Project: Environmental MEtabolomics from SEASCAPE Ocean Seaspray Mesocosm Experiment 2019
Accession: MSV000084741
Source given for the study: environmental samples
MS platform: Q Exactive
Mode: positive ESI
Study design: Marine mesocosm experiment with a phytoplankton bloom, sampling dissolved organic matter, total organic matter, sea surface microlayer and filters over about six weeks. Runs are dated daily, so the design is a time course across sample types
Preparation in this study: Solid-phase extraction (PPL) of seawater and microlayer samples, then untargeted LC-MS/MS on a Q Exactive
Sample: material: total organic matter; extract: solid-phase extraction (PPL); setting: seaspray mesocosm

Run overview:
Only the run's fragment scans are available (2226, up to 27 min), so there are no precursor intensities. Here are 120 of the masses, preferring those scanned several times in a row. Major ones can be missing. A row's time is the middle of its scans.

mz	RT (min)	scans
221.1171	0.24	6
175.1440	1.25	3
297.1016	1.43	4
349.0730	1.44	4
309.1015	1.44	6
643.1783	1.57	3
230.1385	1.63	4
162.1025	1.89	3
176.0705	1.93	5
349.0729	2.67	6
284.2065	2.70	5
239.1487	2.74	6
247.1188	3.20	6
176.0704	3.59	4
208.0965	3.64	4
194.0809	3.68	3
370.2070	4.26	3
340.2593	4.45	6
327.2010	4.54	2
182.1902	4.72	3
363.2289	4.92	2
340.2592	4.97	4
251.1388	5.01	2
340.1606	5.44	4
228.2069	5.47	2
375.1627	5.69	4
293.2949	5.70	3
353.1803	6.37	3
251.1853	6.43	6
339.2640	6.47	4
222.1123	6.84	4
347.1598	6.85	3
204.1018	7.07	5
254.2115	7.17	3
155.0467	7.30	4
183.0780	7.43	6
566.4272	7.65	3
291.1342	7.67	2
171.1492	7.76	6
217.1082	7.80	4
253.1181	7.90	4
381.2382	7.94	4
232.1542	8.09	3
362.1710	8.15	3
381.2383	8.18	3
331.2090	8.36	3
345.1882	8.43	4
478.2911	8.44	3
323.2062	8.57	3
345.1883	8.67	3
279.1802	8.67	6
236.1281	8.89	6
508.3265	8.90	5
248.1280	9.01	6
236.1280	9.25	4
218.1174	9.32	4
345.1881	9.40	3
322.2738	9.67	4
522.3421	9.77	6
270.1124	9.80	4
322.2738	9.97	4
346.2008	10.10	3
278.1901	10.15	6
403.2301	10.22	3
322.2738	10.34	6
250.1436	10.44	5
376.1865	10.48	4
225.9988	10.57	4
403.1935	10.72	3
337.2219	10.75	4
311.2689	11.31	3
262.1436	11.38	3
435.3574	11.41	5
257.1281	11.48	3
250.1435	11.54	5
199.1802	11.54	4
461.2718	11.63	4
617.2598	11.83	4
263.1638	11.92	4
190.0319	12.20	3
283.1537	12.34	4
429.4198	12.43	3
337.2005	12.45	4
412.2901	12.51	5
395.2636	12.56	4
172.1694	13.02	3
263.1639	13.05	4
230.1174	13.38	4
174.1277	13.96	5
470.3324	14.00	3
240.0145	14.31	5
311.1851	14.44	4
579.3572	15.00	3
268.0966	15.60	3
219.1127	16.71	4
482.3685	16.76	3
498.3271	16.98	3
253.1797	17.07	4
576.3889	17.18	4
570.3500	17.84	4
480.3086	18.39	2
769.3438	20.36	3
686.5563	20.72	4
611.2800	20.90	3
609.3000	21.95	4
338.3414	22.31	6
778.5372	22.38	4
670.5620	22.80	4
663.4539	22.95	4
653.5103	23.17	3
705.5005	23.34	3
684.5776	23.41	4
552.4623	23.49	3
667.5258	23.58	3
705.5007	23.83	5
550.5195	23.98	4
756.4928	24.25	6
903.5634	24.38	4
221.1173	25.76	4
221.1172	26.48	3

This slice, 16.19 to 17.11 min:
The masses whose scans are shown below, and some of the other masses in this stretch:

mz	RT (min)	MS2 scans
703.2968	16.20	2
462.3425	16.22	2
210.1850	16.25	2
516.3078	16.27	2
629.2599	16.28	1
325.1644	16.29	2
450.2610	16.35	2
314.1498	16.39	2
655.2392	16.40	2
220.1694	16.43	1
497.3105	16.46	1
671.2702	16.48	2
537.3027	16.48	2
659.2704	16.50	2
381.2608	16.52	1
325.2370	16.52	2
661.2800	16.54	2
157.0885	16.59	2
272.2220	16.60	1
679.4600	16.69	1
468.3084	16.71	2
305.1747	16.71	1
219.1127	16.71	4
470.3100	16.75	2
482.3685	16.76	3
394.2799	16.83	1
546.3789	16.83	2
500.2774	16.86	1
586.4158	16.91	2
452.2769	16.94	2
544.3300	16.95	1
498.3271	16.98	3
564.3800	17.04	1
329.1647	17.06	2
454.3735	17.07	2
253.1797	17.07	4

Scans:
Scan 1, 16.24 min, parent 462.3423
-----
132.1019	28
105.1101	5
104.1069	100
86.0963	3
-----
Tentatively LDGCC 14:0, CCCCCCCCCCCCCC(=O)OCC(O)COC(OCC[N+](C)(C)C)C(=O)[O-] or a related isomer (C24H47NO7, [M+H]+).
Peaks:
- 132.1019 C6H14NO2+
- 104.1069 C5H14NO+

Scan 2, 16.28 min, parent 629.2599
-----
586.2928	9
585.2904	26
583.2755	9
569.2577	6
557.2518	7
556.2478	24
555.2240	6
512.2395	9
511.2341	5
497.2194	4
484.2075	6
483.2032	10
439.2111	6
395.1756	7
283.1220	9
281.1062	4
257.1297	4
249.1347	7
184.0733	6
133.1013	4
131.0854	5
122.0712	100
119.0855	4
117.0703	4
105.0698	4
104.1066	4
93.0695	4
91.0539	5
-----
Ion C34H37N4O8+, likely [M+H]+ of C34H36N4O8; structure open. A better scan would help confirm this.
Peaks:
- 555.2240 C31H31N4O6+
- 484.2075 C25H30N3O7+
- 483.2032 C28H27N4O4+
- 395.1756 C26H23N2O2+
- 283.1220 C20H15N2+
- 249.1347 C12H17N4O2+
- 131.0854 C10H11+
- 122.0712 C6H8N3+
- 119.0855 C9H11+
- 117.0703 C9H9+
- 93.0695 C7H9+
- 91.0539 C7H7+

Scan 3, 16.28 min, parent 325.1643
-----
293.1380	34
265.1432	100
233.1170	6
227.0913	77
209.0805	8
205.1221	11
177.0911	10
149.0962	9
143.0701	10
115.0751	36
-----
Ion C17H25O6+, likely [M+H]+ of C17H24O6; structure open.
Peaks:
- 293.1380 C16H21O5+
- 265.1432 C15H21O4+
- 233.1170 C14H17O3+
- 227.0913 C11H15O5+
- 209.0805 C11H13O4+
- 205.1221 C13H17O2+
- 177.0911 C11H13O2+
- 149.0962 C10H13O+
- 143.0701 C7H11O3+
- 115.0751 C6H11O2+

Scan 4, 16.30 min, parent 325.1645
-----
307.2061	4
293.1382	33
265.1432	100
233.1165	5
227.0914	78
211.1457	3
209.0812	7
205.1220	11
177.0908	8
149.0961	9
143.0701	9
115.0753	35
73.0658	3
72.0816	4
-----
Ion C17H25O6+, likely [M+H]+ of C17H24O6; structure open.
Peaks:
- 293.1382 C16H21O5+
- 265.1432 C15H21O4+
- 233.1165 C14H17O3+
- 227.0914 C11H15O5+
- 209.0812 C11H13O4+
- 205.1220 C13H17O2+
- 177.0908 C11H13O2+
- 149.0961 C10H13O+
- 143.0701 C7H11O3+
- 115.0753 C6H11O2+

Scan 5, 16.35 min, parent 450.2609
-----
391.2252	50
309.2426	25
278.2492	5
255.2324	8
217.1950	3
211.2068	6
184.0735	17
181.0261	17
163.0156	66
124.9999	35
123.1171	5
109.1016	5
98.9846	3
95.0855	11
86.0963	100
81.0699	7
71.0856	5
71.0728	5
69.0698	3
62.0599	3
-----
Tentative composition C21H41NO7P+.
Peaks:
- 391.2252 C19H36O6P+
- 309.2426 C19H33O3+
- 255.2324 C16H31O2+
- 184.0735 C5H15NO4P+
- 181.0261 C5H10O5P+
- 163.0156 C5H8O4P+
- 124.9999 C2H6O4P+
- 123.1171 C9H15+
- 109.1016 C8H13+
- 95.0855 C7H11+
- 86.0963 C5H12N+
- 81.0699 C6H9+
- 71.0856 C5H11+

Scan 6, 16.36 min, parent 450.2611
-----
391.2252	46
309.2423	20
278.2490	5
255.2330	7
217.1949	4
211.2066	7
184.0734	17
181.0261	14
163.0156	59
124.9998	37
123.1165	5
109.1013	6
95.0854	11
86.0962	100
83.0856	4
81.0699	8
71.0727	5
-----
Tentative composition C21H41NO7P+.
Peaks:
- 391.2252 C19H36O6P+
- 309.2423 C19H33O3+
- 184.0734 C5H15NO4P+
- 181.0261 C5H10O5P+
- 163.0156 C5H8O4P+
- 124.9998 C2H6O4P+
- 123.1165 C9H15+
- 109.1013 C8H13+
- 95.0854 C7H11+
- 86.0962 C5H12N+
- 83.0856 C6H11+
- 81.0699 C6H9+

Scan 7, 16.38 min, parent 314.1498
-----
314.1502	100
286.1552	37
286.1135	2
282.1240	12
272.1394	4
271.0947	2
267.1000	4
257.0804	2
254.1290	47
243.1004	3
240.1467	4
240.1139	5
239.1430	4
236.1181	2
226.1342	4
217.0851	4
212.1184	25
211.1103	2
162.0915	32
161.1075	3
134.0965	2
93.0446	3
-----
Ion C17H20N3O3+, likely [M+H]+ of C17H19N3O3; structure open.
Peaks:
- 314.1502 precursor
- 286.1552 C16H20N3O2+
- 282.1240 C16H16N3O2+
- 272.1394 C15H18N3O2+
- 254.1290 C15H16N3O+
- 240.1139 C14H14N3O+
- 226.1342 C14H16N3+
- 217.0851 C13H13O3+
- 212.1184 C13H14N3+
- 162.0915 C10H12NO+
- 161.1075 C10H13N2+
- 134.0965 C9H12N+
- 93.0446 C5H5N2+

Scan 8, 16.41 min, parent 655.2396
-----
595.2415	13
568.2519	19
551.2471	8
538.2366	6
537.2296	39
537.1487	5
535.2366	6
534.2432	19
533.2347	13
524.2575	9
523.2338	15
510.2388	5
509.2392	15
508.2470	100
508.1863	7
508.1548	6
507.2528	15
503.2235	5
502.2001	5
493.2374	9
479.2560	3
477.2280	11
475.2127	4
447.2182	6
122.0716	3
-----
Tentative composition C35H35N4O9+. This ion alone may not settle the call.
Peaks:
- 510.2388 C31H32N3O4+
- 508.2470 C33H34NO4+
- 508.1863 C30H26N3O5+
- 508.1548 C34H22NO4+
- 502.2001 C33H28NO4+
- 447.2182 C29H27N4O+

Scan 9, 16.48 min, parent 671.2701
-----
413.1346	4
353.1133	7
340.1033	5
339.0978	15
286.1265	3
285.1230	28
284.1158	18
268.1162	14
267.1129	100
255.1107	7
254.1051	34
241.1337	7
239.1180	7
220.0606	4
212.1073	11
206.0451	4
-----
Tentative composition C36H39N4O9+.
Peaks:
- 413.1346 C21H21N2O7+
- 353.1133 C19H17N2O5+
- 339.0978 C18H15N2O5+
- 285.1230 C16H17N2O3+
- 284.1158 C16H16N2O3+•
- 267.1129 C16H15N2O2+
- 254.1051 C15H14N2O2+•
- 241.1337 C15H17N2O+
- 239.1180 C15H15N2O+
- 212.1073 C14H14NO+

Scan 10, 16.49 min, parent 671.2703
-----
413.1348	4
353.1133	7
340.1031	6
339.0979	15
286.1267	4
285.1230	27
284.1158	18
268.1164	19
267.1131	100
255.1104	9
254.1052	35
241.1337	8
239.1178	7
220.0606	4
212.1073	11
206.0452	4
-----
Tentative composition C36H39N4O9+.
Peaks:
- 353.1133 C19H17N2O5+
- 339.0979 C18H15N2O5+
- 285.1230 C16H17N2O3+
- 284.1158 C16H16N2O3+•
- 267.1131 C16H15N2O2+
- 254.1052 C15H14N2O2+•
- 241.1337 C15H17N2O+
- 239.1178 C15H15N2O+
- 212.1073 C14H14NO+

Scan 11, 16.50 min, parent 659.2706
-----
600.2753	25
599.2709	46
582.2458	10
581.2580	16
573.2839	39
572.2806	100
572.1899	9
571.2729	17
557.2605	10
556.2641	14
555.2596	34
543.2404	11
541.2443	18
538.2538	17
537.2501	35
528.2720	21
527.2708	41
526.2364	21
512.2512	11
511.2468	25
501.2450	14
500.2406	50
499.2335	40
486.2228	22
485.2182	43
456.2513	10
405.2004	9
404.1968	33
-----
Ion C35H39N4O9+, likely [M+H]+ of C35H38N4O9; structure open. A better scan would help confirm this.
Peaks:
- 582.2458 C30H36N3O9+
- 543.2404 C34H31N4O3+
- 537.2501 C32H33N4O4+
- 528.2720 C31H36N4O4+•
- 511.2468 C33H35O5+
- 486.2228 C25H32N3O7+
- 404.1968 C24H26N3O3+

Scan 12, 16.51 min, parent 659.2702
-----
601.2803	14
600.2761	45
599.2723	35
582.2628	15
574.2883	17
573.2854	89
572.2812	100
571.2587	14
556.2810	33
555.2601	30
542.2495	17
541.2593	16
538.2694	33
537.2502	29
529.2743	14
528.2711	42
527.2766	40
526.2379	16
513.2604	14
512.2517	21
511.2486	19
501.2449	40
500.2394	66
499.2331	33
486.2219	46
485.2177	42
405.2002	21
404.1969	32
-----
Tentative composition C35H39N4O9+. A better scan would help confirm this.

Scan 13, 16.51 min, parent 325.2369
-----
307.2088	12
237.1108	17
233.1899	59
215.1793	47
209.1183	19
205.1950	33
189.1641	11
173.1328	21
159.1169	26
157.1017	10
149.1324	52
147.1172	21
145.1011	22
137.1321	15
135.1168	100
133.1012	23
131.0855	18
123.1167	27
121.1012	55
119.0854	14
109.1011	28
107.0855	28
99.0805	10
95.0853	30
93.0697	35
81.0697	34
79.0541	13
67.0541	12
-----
Likely the lipid MG 16:3 (C19H32O4, [M+H]+).
Peaks:
- 233.1899 C16H25O+
- 215.1793 C16H23+
- 205.1950 C15H25+
- 189.1641 C14H21+
- 173.1328 C13H17+
- 159.1169 C12H15+
- 157.1017 C12H13+
- 149.1324 C11H17+
- 147.1172 C11H15+
- 145.1011 C11H13+
- 137.1321 C10H17+
- 135.1168 C10H15+
- 133.1012 C10H13+
- 131.0855 C10H11+
- 123.1167 C9H15+
- 121.1012 C9H13+
- 119.0854 C9H11+
- 109.1011 C8H13+
- 107.0855 C8H11+
- 99.0805 C6H11O+
- 95.0853 C7H11+
- 93.0697 C7H9+
- 81.0697 C6H9+
- 79.0541 C6H7+
- 67.0541 C5H7+

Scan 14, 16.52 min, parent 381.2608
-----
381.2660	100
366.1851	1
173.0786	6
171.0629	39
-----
Tentative formulas, best first: C20H38NaO5+ 0.11.

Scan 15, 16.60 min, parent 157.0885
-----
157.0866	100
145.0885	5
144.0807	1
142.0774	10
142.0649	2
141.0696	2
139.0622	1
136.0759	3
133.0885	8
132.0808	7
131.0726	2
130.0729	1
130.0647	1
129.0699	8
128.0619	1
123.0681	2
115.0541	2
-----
By mass alone: 144.0807 C10H10N+, 142.0649 C10H8N+, 141.0696 C11H9+, 130.0647 C9H8N+, 129.0699 C10H9+, 115.0541 C9H7+.

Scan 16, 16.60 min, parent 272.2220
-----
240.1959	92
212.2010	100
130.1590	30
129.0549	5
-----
Ion formula C15H30NO3+; adduct and structure open. Likely class: Fatty Acyls.
Peaks:
- 240.1959 C14H26NO2+
- 212.2010 C13H26NO+
- 130.1590 C8H20N+
- 129.0549 C6H9O3+

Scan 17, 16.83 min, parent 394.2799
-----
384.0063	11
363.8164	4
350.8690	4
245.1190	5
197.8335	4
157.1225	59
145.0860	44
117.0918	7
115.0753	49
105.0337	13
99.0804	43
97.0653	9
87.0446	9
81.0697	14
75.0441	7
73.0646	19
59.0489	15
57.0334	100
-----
Ion C19H40NO7+, likely [M+NH4]+ of C19H36O7; structure open.
Peaks:
- 157.1225 C9H17O2+
- 145.0860 C7H13O3+
- 117.0918 C6H13O2+
- 115.0753 C6H11O2+
- 105.0337 C7H5O+
- 99.0804 C6H11O+
- 97.0653 C6H9O+
- 87.0446 C4H7O2+
- 81.0697 C6H9+
- 75.0441 C3H7O2+
- 73.0646 C4H9O+
- 59.0489 C3H7O+
- 57.0334 C3H5O+

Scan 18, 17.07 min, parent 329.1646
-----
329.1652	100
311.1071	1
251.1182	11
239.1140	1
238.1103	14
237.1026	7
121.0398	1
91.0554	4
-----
Ion C22H21N2O+, likely [M+H]+ of C22H20N2O; structure open.
Peaks:
- 329.1652 precursor
- 251.1182 C16H15N2O+
- 238.1103 C15H14N2O+•
- 237.1026 C15H13N2O+
- 121.0398 C6H5N2O+

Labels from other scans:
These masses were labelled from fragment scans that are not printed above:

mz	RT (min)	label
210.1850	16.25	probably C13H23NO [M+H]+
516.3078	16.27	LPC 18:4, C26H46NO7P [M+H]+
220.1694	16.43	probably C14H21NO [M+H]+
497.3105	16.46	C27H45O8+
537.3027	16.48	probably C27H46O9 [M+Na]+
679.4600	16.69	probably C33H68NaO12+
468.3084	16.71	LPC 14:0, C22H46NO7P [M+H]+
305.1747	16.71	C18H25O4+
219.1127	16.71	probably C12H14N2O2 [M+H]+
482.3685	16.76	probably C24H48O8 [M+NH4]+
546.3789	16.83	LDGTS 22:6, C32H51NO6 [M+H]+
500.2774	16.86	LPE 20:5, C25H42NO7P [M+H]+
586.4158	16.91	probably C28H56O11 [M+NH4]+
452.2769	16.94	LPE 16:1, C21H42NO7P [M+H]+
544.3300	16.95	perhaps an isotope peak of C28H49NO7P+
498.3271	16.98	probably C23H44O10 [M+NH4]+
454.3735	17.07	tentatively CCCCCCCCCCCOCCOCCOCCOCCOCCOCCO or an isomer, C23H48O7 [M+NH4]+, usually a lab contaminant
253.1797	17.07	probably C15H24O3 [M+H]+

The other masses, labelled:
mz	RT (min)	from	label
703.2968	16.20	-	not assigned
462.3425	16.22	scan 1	tentatively LDGCC 14:0 or an isomer, C24H47NO7 [M+H]+
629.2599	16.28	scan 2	probably C34H36N4O8 [M+H]+
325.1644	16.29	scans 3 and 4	probably C17H24O6 [M+H]+
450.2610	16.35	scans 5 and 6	tentatively C21H41NO7P+
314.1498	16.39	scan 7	probably C17H19N3O3 [M+H]+
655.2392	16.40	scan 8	tentatively C35H35N4O9+
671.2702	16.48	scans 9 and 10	tentatively C36H39N4O9+
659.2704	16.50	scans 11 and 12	probably C35H38N4O9 [M+H]+
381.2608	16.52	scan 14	not assigned
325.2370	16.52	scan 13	likely MG 16:3, C19H32O4 [M+H]+
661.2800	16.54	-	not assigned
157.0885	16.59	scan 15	not assigned
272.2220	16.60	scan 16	C15H30NO3+
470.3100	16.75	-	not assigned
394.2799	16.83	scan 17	probably C19H36O7 [M+NH4]+
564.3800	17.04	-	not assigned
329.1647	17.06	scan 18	probably C22H20N2O [M+H]+